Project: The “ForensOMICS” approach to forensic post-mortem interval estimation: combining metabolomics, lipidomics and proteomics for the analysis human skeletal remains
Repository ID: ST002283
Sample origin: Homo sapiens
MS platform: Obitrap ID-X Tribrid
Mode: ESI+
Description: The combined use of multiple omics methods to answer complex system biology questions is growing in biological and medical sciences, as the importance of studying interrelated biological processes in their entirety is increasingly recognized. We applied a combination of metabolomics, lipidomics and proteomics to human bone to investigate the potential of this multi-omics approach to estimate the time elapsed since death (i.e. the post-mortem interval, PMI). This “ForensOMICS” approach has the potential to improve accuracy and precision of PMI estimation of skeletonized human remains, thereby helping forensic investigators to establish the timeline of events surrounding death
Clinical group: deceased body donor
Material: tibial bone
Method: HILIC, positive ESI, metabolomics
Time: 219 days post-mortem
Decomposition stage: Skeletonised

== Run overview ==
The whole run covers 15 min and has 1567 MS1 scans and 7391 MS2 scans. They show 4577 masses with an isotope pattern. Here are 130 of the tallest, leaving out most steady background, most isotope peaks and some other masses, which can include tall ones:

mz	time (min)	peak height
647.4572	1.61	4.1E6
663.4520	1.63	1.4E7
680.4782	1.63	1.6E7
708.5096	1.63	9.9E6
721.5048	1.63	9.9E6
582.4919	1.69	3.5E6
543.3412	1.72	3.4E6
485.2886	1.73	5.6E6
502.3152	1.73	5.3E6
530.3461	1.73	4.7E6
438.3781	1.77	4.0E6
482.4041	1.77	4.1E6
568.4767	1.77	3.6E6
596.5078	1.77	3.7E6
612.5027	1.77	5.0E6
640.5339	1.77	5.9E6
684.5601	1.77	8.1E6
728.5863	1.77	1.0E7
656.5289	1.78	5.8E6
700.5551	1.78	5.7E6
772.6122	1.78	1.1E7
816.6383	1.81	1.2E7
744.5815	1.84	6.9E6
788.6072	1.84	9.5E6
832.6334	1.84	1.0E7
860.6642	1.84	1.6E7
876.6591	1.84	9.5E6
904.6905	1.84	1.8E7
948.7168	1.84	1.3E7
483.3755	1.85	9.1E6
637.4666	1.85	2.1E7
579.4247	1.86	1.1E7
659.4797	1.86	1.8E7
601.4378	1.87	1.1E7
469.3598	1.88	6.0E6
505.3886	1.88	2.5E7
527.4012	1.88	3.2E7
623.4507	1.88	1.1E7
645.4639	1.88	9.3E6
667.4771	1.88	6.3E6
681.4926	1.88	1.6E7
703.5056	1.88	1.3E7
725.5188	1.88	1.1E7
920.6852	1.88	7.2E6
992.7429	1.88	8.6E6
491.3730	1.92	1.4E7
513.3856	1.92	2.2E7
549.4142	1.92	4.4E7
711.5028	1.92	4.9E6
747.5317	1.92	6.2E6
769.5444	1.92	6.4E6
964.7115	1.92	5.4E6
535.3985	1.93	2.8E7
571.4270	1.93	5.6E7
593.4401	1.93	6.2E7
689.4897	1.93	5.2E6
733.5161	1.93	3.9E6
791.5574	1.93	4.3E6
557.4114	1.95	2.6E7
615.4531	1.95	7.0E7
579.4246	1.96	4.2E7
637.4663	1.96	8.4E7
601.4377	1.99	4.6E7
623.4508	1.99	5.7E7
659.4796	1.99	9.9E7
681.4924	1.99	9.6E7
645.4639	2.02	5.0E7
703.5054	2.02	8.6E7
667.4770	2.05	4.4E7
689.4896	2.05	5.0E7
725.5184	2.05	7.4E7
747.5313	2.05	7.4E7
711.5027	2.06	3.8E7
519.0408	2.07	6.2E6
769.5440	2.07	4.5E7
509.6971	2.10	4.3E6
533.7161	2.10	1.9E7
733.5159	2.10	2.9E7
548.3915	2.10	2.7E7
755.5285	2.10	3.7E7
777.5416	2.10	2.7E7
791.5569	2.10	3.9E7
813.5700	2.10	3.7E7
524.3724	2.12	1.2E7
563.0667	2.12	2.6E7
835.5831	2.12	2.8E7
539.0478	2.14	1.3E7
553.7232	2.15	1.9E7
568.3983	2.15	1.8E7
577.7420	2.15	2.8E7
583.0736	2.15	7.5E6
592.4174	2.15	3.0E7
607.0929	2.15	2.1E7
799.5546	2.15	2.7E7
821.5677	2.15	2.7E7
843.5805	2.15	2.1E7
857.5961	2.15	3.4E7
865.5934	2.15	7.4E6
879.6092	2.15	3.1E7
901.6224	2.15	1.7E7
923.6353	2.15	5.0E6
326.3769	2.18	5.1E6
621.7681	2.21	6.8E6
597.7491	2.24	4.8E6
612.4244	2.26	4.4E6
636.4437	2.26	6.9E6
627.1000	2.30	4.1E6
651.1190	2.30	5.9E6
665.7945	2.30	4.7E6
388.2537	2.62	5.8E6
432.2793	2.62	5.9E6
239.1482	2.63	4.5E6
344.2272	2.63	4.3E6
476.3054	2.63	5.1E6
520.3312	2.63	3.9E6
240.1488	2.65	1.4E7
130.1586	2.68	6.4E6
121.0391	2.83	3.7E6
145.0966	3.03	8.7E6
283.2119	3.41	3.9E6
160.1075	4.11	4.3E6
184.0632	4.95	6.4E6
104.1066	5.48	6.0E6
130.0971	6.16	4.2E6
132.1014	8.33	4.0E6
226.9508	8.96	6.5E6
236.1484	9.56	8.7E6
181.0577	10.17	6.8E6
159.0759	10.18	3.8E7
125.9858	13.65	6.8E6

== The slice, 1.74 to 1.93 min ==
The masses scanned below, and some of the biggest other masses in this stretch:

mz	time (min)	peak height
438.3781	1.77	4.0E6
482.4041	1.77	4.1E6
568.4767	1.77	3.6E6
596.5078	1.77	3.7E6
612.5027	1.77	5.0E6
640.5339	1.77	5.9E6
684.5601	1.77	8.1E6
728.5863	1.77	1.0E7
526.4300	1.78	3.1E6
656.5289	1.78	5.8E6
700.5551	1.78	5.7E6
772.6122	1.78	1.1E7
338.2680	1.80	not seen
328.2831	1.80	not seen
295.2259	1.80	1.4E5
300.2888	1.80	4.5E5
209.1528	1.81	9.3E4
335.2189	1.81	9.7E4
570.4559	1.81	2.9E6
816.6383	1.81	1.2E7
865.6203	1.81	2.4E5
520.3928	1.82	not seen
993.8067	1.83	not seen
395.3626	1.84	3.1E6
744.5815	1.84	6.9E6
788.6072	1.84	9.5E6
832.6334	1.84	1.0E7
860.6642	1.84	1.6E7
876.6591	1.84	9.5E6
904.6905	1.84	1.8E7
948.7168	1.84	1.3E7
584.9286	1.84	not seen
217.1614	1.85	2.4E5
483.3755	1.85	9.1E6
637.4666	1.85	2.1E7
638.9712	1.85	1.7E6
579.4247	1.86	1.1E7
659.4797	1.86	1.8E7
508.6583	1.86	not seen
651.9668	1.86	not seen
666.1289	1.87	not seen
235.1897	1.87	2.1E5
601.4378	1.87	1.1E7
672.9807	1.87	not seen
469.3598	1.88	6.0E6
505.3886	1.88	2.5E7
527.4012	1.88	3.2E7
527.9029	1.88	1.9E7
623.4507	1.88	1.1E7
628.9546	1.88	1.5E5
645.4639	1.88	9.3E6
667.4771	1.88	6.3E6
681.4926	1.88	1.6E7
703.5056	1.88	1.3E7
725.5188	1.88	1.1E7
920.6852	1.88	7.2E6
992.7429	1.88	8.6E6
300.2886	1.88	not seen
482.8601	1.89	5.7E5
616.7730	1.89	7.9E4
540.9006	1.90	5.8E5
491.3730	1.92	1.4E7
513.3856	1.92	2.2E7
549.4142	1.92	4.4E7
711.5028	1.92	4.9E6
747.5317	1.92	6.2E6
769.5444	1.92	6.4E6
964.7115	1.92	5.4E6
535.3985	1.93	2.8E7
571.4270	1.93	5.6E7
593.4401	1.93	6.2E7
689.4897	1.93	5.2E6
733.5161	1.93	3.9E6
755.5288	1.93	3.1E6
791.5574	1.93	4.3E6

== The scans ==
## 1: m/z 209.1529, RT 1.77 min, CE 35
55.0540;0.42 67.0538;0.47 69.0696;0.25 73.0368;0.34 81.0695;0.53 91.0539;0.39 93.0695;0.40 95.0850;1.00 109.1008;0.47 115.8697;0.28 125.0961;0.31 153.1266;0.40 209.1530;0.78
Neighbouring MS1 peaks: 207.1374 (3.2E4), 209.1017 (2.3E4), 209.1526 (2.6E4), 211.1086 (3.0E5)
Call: Composition C13H21O2+; not identified further.
Ranked candidates for C13H20O2 [M+H]+:
- 2-tert-butylperoxypropan-2-ylbenzene, CC(C)(C)OOC(C)(C)c1ccccc1 0.18
- other 0.82
Peak assignments:
- 55.0540 = C4H7+
- 67.0538 = C5H7+
- 69.0696 = C5H9+
- 81.0695 = C6H9+
- 91.0539 = C7H7+
- 93.0695 = C7H9+
- 95.0850 = C7H11+
- 109.1008 = C8H13+
- 125.0961 = C8H13O+ (C5H8O lost)
- 153.1266 = C10H17O+ (C3H4O lost)
- 209.1530 = C13H21O2+ precursor

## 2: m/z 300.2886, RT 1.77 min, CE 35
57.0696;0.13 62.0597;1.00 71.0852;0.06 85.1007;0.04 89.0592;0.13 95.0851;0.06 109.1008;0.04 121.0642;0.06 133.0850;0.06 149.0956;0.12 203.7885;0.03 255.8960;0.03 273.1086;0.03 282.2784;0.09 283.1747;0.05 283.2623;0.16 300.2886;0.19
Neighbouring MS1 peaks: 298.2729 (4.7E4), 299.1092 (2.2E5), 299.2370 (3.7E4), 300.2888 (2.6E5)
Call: Putatively Palmitoylethanolamide (C18H37NO2, [M+H]+): CCCCCCCCCCCCCCCC(=O)NCCO The spectrum does not place double bonds or branches. Belongs to Carboximidic acids and derivatives.
Peak assignments:
- 57.0696 = C4H9+
- 62.0597 = C2H8NO+
- 71.0852 = C5H11+
- 85.1007 = C6H13+
- 95.0851 = C7H11+
- 109.1008 = C8H13+
- 282.2784 = C18H36NO+ (H2O lost)
- 283.2623 = C18H35O2+ (NH3 lost)
- 300.2886 = C18H38NO2+ precursor

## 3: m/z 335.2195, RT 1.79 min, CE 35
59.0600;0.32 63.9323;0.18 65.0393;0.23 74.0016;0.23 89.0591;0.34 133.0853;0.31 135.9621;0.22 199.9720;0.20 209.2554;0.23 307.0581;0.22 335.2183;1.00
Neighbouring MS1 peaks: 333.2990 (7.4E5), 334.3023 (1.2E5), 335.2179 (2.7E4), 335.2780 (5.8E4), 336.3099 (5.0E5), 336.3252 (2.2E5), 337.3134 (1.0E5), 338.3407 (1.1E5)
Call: Best ion formula, uncertain: C18H32NaO4+. A better scan would help confirm this. The spectrum may be mixed.

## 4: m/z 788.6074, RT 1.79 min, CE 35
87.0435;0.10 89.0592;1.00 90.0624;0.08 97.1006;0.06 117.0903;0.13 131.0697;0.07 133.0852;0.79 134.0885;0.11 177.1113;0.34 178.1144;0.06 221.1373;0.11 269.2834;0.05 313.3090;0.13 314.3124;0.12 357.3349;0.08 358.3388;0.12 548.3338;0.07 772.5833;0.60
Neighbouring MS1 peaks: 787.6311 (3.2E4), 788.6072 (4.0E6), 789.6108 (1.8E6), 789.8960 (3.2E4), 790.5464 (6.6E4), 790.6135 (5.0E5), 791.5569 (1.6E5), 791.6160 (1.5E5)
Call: [M+NH4]+ of C40H82O13; a weak lead is CCCCCCCCCCCCCCCCOCCOCCOCCOCCOCCOCCOCCOCCOCCOCCOCCOCCO or something close to it. Likely class: Organooxygen compounds.
Ranked candidates for C40H82O13 [M+NH4]+:
- CCCCCCCCCCCCCCCCOCCOCCOCCOCCOCCOCCOCCOCCOCCOCCOCCOCCO 0.33
- CCCCCCCCC(CCCCCC)COCCOCCOCCOCCOCCOCCOCCOCCOCCOCCOCCOCCO 0.05
- CCCCCCCCCCCCC(CC)COCCOCCOCCOCCOCCOCCOCCOCCOCCOCCOCCOCCO 0.04
- other 0.58
Peak assignments:
- 87.0435 = C4H7O2+
- 89.0592 = C4H9O2+
- 97.1006 = C7H13+
- 117.0903 = C6H13O2+
- 131.0697 = C6H11O3+
- 133.0852 = C6H13O3+
- 177.1113 = C8H17O4+
- 221.1373 = C10H21O5+
- 269.2834 = C18H37O+
- 313.3090 = C20H41O2+
- 357.3349 = C22H45O3+

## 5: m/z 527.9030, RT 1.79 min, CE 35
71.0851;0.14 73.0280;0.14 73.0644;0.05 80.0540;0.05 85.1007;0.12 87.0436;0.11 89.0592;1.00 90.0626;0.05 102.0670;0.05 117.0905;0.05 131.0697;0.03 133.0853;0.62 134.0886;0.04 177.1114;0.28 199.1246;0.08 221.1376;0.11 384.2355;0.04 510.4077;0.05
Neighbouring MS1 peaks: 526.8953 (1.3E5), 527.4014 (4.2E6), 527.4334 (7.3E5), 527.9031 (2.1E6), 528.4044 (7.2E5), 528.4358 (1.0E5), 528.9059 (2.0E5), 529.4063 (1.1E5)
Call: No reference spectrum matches. No confident formula. The spectrum may be mixed.

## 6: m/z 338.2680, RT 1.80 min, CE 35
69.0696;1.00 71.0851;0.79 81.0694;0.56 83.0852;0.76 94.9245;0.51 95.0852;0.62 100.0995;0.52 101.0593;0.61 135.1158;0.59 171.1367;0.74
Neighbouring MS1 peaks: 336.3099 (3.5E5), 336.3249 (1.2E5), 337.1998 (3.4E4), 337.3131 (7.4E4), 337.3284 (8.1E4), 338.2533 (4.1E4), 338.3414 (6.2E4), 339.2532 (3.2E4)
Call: Composition C20H36NO3+; not identified further.
Peak assignments:
- 69.0696 = C5H9+
- 71.0851 = C5H11+
- 81.0694 = C6H9+
- 83.0852 = C6H11+
- 95.0852 = C7H11+
- 101.0593 = C5H9O2+
- 135.1158 = C10H15+
- 171.1367 = C10H19O2+

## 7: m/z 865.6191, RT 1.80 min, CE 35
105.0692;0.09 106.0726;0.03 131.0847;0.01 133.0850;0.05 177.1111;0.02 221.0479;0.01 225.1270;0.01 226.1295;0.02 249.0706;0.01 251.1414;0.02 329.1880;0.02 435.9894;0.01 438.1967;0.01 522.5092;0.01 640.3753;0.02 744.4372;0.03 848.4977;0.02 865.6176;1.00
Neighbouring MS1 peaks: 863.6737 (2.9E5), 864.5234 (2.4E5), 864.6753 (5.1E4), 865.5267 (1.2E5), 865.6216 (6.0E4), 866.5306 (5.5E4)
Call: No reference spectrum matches. No confident formula. The spectrum may be mixed.

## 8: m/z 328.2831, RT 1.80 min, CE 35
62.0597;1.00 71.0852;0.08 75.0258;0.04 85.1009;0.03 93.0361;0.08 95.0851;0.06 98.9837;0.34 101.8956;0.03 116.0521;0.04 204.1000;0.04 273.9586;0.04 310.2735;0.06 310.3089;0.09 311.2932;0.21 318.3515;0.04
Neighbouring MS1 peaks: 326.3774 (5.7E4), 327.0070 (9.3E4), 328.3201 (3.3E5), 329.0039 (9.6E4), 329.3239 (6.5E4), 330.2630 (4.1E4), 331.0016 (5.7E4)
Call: C19H38NO3+; most likely C19H37NO3 as [M+H]+. No structure assigned. A better scan would help confirm this.
Peak assignments:
- 62.0597 = C2H8NO+
- 71.0852 = C5H11+
- 95.0851 = C7H11+
- 310.2735 = C19H36NO2+ (H2O lost)

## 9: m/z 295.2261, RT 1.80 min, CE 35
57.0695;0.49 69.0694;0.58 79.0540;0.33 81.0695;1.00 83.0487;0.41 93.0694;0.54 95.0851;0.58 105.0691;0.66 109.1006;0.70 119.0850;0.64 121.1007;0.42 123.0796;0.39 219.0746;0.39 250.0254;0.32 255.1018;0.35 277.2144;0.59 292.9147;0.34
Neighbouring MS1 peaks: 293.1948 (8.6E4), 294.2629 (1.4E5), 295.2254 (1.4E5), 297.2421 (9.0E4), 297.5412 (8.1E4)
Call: Composition C18H31O3+; not identified further. Likely class: Fatty Acyls.
Peak assignments:
- 57.0695 = C4H9+
- 69.0694 = C5H9+
- 79.0540 = C6H7+
- 81.0695 = C6H9+
- 83.0487 = C5H7O+
- 93.0694 = C7H9+
- 95.0851 = C7H11+
- 105.0691 = C8H9+
- 109.1006 = C8H13+
- 119.0850 = C9H11+
- 121.1007 = C9H13+
- 123.0796 = C8H11O+
- 277.2144 = C18H29O2+ (H2O lost)

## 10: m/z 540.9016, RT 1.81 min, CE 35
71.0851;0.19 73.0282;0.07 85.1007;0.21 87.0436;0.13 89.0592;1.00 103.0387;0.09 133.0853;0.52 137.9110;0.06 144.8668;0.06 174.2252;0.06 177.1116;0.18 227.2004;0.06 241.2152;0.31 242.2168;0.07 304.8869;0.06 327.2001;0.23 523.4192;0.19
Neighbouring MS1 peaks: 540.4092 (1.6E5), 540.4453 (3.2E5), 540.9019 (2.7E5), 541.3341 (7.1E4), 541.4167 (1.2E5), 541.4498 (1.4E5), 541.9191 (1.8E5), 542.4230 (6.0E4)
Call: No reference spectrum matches. No confident formula. The spectrum may be mixed.

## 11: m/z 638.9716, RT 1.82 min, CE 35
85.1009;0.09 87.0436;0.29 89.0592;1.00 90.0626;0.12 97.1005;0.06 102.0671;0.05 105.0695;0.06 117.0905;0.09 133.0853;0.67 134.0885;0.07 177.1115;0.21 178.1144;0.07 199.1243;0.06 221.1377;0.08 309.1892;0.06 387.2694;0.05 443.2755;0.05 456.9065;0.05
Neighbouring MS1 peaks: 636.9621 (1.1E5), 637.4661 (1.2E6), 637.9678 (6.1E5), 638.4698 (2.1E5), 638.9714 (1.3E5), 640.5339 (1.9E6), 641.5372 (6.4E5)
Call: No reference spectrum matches. No confident formula. The spectrum may be mixed.

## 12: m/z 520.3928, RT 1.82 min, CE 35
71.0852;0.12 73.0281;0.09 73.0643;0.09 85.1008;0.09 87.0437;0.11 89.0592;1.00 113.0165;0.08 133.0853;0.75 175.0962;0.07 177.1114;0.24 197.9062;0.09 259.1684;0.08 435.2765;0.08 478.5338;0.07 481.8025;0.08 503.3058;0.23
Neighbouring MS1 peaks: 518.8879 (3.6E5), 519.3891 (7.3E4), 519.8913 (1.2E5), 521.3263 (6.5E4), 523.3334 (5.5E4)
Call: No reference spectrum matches. No confident formula.

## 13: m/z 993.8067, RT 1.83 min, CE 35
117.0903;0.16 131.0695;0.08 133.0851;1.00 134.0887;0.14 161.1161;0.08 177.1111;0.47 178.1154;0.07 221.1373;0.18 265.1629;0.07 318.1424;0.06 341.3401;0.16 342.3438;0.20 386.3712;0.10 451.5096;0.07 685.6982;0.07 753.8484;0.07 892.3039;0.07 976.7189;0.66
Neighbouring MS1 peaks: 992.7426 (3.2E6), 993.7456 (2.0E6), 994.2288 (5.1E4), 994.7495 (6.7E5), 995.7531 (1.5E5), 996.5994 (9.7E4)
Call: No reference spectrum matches. No confident formula.

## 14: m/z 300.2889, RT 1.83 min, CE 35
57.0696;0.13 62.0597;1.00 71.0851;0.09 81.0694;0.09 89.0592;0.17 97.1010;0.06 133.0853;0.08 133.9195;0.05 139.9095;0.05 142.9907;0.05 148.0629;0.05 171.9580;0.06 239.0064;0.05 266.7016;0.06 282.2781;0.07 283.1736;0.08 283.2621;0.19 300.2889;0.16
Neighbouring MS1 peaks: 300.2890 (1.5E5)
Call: N-acylethanolamine; NAE 16:0; C18H37NO2; [M+H]+.
Peak assignments:
- 57.0696 = C4H9+
- 62.0597 = C2H8NO+
- 71.0851 = C5H11+
- 81.0694 = C6H9+
- 97.1010 = C7H13+
- 282.2781 = C18H36NO+ (H2O lost)
- 283.2621 = C18H35O2+ (NH3 lost)
- 300.2889 = C18H38NO2+ precursor

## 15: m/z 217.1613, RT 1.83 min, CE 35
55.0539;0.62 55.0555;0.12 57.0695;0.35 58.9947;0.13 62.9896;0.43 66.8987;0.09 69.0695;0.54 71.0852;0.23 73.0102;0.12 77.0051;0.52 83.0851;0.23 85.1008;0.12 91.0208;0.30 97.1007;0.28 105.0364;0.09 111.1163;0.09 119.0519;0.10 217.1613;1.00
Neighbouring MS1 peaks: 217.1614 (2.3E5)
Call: C12H25OS+; most likely C12H24OS as [M+H]+. No structure assigned.
Ranked candidates for C12H24OS [M+H]+:
- CCCCCCCCCCCC=S=O (in silico) 0.10
- other 0.90
Peak assignments:
- 55.0539 = C4H7+
- 57.0695 = C4H9+
- 58.9947 = C2H3S+
- 62.9896 = CH3OS+
- 69.0695 = C5H9+
- 71.0852 = C5H11+
- 73.0102 = C3H5S+
- 77.0051 = C2H5OS+
- 83.0851 = C6H11+
- 85.1008 = C6H13+
- 91.0208 = C3H7OS+
- 97.1007 = C7H13+
- 105.0364 = C4H9OS+
- 111.1163 = C8H15+
- 119.0519 = C5H11OS+ (C7H14 lost)
- 217.1613 = C12H25OS+ precursor

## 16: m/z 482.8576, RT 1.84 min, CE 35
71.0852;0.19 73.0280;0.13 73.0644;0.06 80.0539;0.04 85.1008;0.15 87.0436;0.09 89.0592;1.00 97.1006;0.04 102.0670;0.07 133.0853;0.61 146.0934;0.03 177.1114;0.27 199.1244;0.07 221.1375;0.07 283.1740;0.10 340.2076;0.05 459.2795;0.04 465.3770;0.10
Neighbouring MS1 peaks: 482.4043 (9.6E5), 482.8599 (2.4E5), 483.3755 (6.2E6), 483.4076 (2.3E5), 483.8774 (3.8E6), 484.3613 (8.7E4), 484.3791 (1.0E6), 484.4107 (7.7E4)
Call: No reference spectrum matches. No confident formula. The spectrum may be mixed.

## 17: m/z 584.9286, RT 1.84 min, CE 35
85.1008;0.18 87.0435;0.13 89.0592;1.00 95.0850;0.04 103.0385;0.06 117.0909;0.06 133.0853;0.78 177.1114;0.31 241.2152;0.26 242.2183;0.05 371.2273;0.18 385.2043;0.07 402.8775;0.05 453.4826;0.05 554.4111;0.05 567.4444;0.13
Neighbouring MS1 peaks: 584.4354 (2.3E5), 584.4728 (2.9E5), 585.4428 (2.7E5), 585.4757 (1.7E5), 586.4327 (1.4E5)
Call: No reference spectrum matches. No confident formula.

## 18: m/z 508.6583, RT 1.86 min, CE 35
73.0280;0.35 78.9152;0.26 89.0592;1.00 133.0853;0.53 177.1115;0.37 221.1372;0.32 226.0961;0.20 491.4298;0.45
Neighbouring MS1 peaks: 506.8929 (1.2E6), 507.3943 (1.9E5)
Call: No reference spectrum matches. No confident formula.

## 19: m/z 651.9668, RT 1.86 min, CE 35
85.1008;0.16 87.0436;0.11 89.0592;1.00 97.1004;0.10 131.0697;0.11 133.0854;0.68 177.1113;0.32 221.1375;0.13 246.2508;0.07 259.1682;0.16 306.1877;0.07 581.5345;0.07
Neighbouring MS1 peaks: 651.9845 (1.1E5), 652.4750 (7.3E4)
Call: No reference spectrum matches. No confident formula.

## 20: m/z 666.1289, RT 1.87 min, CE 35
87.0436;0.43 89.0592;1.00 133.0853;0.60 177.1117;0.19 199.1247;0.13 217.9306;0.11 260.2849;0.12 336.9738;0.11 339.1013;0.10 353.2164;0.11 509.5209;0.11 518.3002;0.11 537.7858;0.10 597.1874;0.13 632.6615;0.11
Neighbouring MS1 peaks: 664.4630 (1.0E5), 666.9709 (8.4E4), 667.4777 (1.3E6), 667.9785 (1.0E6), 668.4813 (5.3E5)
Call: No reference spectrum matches. No confident formula.

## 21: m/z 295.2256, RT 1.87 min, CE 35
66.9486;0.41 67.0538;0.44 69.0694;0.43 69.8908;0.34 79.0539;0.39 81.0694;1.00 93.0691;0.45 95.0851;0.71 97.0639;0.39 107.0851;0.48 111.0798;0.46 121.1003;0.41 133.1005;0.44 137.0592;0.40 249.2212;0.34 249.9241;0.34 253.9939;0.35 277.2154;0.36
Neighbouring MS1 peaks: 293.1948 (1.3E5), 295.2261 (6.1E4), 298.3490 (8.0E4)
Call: Composition C18H31O3+; not identified further.
Peak assignments:
- 67.0538 = C5H7+
- 69.0694 = C5H9+
- 79.0539 = C6H7+
- 81.0694 = C6H9+
- 93.0691 = C7H9+
- 95.0851 = C7H11+
- 97.0639 = C6H9O+
- 107.0851 = C8H11+
- 111.0798 = C7H11O+
- 121.1003 = C9H13+
- 133.1005 = C10H13+
- 137.0592 = C8H9O2+
- 277.2154 = C18H29O2+ (H2O lost)

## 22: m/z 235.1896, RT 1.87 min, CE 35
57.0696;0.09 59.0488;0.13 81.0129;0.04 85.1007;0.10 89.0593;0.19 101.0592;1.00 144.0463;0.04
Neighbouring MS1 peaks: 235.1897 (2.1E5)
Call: C12H27O4+; most likely C12H26O4 as [M+H]+. No structure assigned.
Peak assignments:
- 57.0696 = C4H9+
- 59.0488 = C3H7O+
- 85.1007 = C6H13+
- 89.0593 = C4H9O2+
- 101.0592 = C5H9O2+

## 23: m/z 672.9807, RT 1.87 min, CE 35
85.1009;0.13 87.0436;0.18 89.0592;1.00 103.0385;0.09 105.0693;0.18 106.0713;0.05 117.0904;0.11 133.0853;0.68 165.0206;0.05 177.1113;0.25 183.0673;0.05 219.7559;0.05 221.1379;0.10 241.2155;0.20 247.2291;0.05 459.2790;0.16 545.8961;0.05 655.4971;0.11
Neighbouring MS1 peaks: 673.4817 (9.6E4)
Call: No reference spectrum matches. No confident formula.

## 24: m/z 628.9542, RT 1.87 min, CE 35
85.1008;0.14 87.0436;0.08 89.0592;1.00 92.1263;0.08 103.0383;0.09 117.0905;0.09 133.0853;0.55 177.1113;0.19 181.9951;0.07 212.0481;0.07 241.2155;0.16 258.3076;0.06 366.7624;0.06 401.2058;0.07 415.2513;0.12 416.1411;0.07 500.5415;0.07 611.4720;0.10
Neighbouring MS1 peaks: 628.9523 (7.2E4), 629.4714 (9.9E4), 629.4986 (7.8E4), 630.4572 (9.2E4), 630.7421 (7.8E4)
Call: Reads as multiply charged ion. This ion alone may not settle the call. The spectrum may be mixed.

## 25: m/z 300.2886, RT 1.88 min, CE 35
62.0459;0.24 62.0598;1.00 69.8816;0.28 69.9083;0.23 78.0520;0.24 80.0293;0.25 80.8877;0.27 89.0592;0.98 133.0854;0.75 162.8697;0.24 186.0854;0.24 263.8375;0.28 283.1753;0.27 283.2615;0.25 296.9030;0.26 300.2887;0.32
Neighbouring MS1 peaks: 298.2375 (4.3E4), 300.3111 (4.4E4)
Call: Lipid: NAE 16:0 (C18H37NO2, [M+H]+).
Peak assignments:
- 62.0598 = C2H8NO+
- 283.2615 = C18H35O2+ (NH3 lost)
- 300.2887 = C18H38NO2+ precursor

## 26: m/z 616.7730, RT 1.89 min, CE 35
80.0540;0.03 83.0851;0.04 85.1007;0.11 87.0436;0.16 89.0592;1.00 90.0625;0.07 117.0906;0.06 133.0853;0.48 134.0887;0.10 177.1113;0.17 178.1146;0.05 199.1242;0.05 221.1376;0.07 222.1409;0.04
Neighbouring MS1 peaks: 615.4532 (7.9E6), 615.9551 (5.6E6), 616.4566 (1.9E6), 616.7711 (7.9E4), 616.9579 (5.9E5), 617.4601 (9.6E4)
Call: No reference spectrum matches. No confident formula. The spectrum may be mixed.

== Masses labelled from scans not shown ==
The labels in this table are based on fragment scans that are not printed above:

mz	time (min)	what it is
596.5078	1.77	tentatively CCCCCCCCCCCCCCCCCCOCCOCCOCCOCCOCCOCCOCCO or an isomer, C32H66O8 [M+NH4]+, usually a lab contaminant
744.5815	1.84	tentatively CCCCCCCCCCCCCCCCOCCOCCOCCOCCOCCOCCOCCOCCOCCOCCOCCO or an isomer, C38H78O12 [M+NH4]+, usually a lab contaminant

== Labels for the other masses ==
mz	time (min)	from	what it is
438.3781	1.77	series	likely an ethoxylated polymer, one of a series with steps of C2H4O
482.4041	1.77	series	likely an ethoxylated polymer, one of a series with steps of C2H4O
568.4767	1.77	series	likely an ethoxylated polymer, one of a series with steps of C2H4O
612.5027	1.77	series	likely an ethoxylated polymer, one of a series with steps of C2H4O
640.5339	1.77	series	likely an ethoxylated polymer, one of a series with steps of C2H4O
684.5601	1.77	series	likely an ethoxylated polymer, one of a series with steps of C2H4O
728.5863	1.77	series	likely an ethoxylated polymer, one of a series with steps of C2H4O
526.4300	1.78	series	likely an ethoxylated polymer, one of a series with steps of C2H4O
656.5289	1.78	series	likely an ethoxylated polymer, one of a series with steps of C2H4O
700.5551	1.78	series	likely an ethoxylated polymer, one of a series with steps of C2H4O
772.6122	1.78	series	likely an ethoxylated polymer, one of a series with steps of C2H4O
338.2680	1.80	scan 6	C20H36NO3+ (not in the survey scan, so doubtful)
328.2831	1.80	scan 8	probably C19H37NO3 [M+H]+ (not in the survey scan, so doubtful)
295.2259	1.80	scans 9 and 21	C18H31O3+
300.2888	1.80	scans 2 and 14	putatively Palmitoylethanolamide or an isomer, C18H37NO2 [M+H]+
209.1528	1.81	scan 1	C13H21O2+
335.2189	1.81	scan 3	tentatively C18H32NaO4+ (the spectrum may be mixed)
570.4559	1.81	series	likely an ethoxylated polymer, one of a series with steps of C2H4O
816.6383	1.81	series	likely an ethoxylated polymer, one of a series with steps of C2H4O
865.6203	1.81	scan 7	not assigned
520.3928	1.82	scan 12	not assigned
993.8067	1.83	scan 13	not assigned
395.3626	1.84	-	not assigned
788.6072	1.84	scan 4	tentatively CCCCCCCCCCCCCCCCOCCOCCOCCOCCOCCOCCOCCOCCOCCOCCOCCOCCO or an isomer, C40H82O13 [M+NH4]+, usually a lab contaminant
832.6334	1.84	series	likely an ethoxylated polymer, one of a series with steps of C2H4O
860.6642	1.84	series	likely an ethoxylated polymer, one of a series with steps of C2H4O
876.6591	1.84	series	likely an ethoxylated polymer, one of a series with steps of C2H4O
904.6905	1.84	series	likely an ethoxylated polymer, one of a series with steps of C2H4O
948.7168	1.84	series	likely an ethoxylated polymer, one of a series with steps of C2H4O
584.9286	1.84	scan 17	not assigned
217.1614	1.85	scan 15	probably C12H24OS [M+H]+
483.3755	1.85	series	likely an ethoxylated polymer, one of a series with steps of C2H4O
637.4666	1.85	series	likely an ethoxylated polymer, one of a series with steps of C2H4O
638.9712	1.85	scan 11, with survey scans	probably an isotope peak of 637.4666
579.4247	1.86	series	likely an ethoxylated polymer, one of a series with steps of C2H4O
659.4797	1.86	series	likely an ethoxylated polymer, one of a series with steps of C2H4O
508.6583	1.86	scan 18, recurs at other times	not assigned (perhaps background, or a peak's tail)
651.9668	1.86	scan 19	not assigned
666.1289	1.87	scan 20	not assigned
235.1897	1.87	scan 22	probably C12H26O4 [M+H]+
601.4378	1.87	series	likely an ethoxylated polymer, one of a series with steps of C2H4O
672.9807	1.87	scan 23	not assigned
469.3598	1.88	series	likely an ethoxylated polymer, one of a series with steps of C2H4O
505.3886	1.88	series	likely an ethoxylated polymer, one of a series with steps of C2H4O
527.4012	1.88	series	likely an ethoxylated polymer, one of a series with steps of C2H4O
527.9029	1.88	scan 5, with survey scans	probably an isotope peak of 527.4012
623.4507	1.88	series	likely an ethoxylated polymer, one of a series with steps of C2H4O
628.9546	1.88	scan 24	probably a multiply charged ion
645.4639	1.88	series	likely an ethoxylated polymer, one of a series with steps of C2H4O
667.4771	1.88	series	likely an ethoxylated polymer, one of a series with steps of C2H4O
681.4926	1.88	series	likely an ethoxylated polymer, one of a series with steps of C2H4O
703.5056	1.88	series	likely an ethoxylated polymer, one of a series with steps of C2H4O
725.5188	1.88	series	likely an ethoxylated polymer, one of a series with steps of C2H4O
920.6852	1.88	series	likely an ethoxylated polymer, one of a series with steps of C2H4O
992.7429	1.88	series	likely an ethoxylated polymer, one of a series with steps of C2H4O
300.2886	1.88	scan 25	NAE 16:0, C18H37NO2 [M+H]+ (not in the survey scan, so doubtful)
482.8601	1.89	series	likely an ethoxylated polymer, one of a series with steps of C2H4O
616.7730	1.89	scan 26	not assigned
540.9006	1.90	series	likely an ethoxylated polymer, one of a series with steps of C2H4O
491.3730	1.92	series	likely an ethoxylated polymer, one of a series with steps of C2H4O
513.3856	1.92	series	likely an ethoxylated polymer, one of a series with steps of C2H4O
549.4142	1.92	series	likely an ethoxylated polymer, one of a series with steps of C2H4O
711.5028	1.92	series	likely an ethoxylated polymer, one of a series with steps of C2H4O
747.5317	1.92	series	likely an ethoxylated polymer, one of a series with steps of C2H4O
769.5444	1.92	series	likely an ethoxylated polymer, one of a series with steps of C2H4O
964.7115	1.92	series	likely an ethoxylated polymer, one of a series with steps of C2H4O
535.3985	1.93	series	likely an ethoxylated polymer, one of a series with steps of C2H4O
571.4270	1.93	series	likely an ethoxylated polymer, one of a series with steps of C2H4O
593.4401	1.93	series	likely an ethoxylated polymer, one of a series with steps of C2H4O
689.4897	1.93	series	likely an ethoxylated polymer, one of a series with steps of C2H4O
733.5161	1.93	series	likely an ethoxylated polymer, one of a series with steps of C2H4O
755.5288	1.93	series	likely an ethoxylated polymer, one of a series with steps of C2H4O
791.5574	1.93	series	likely an ethoxylated polymer, one of a series with steps of C2H4O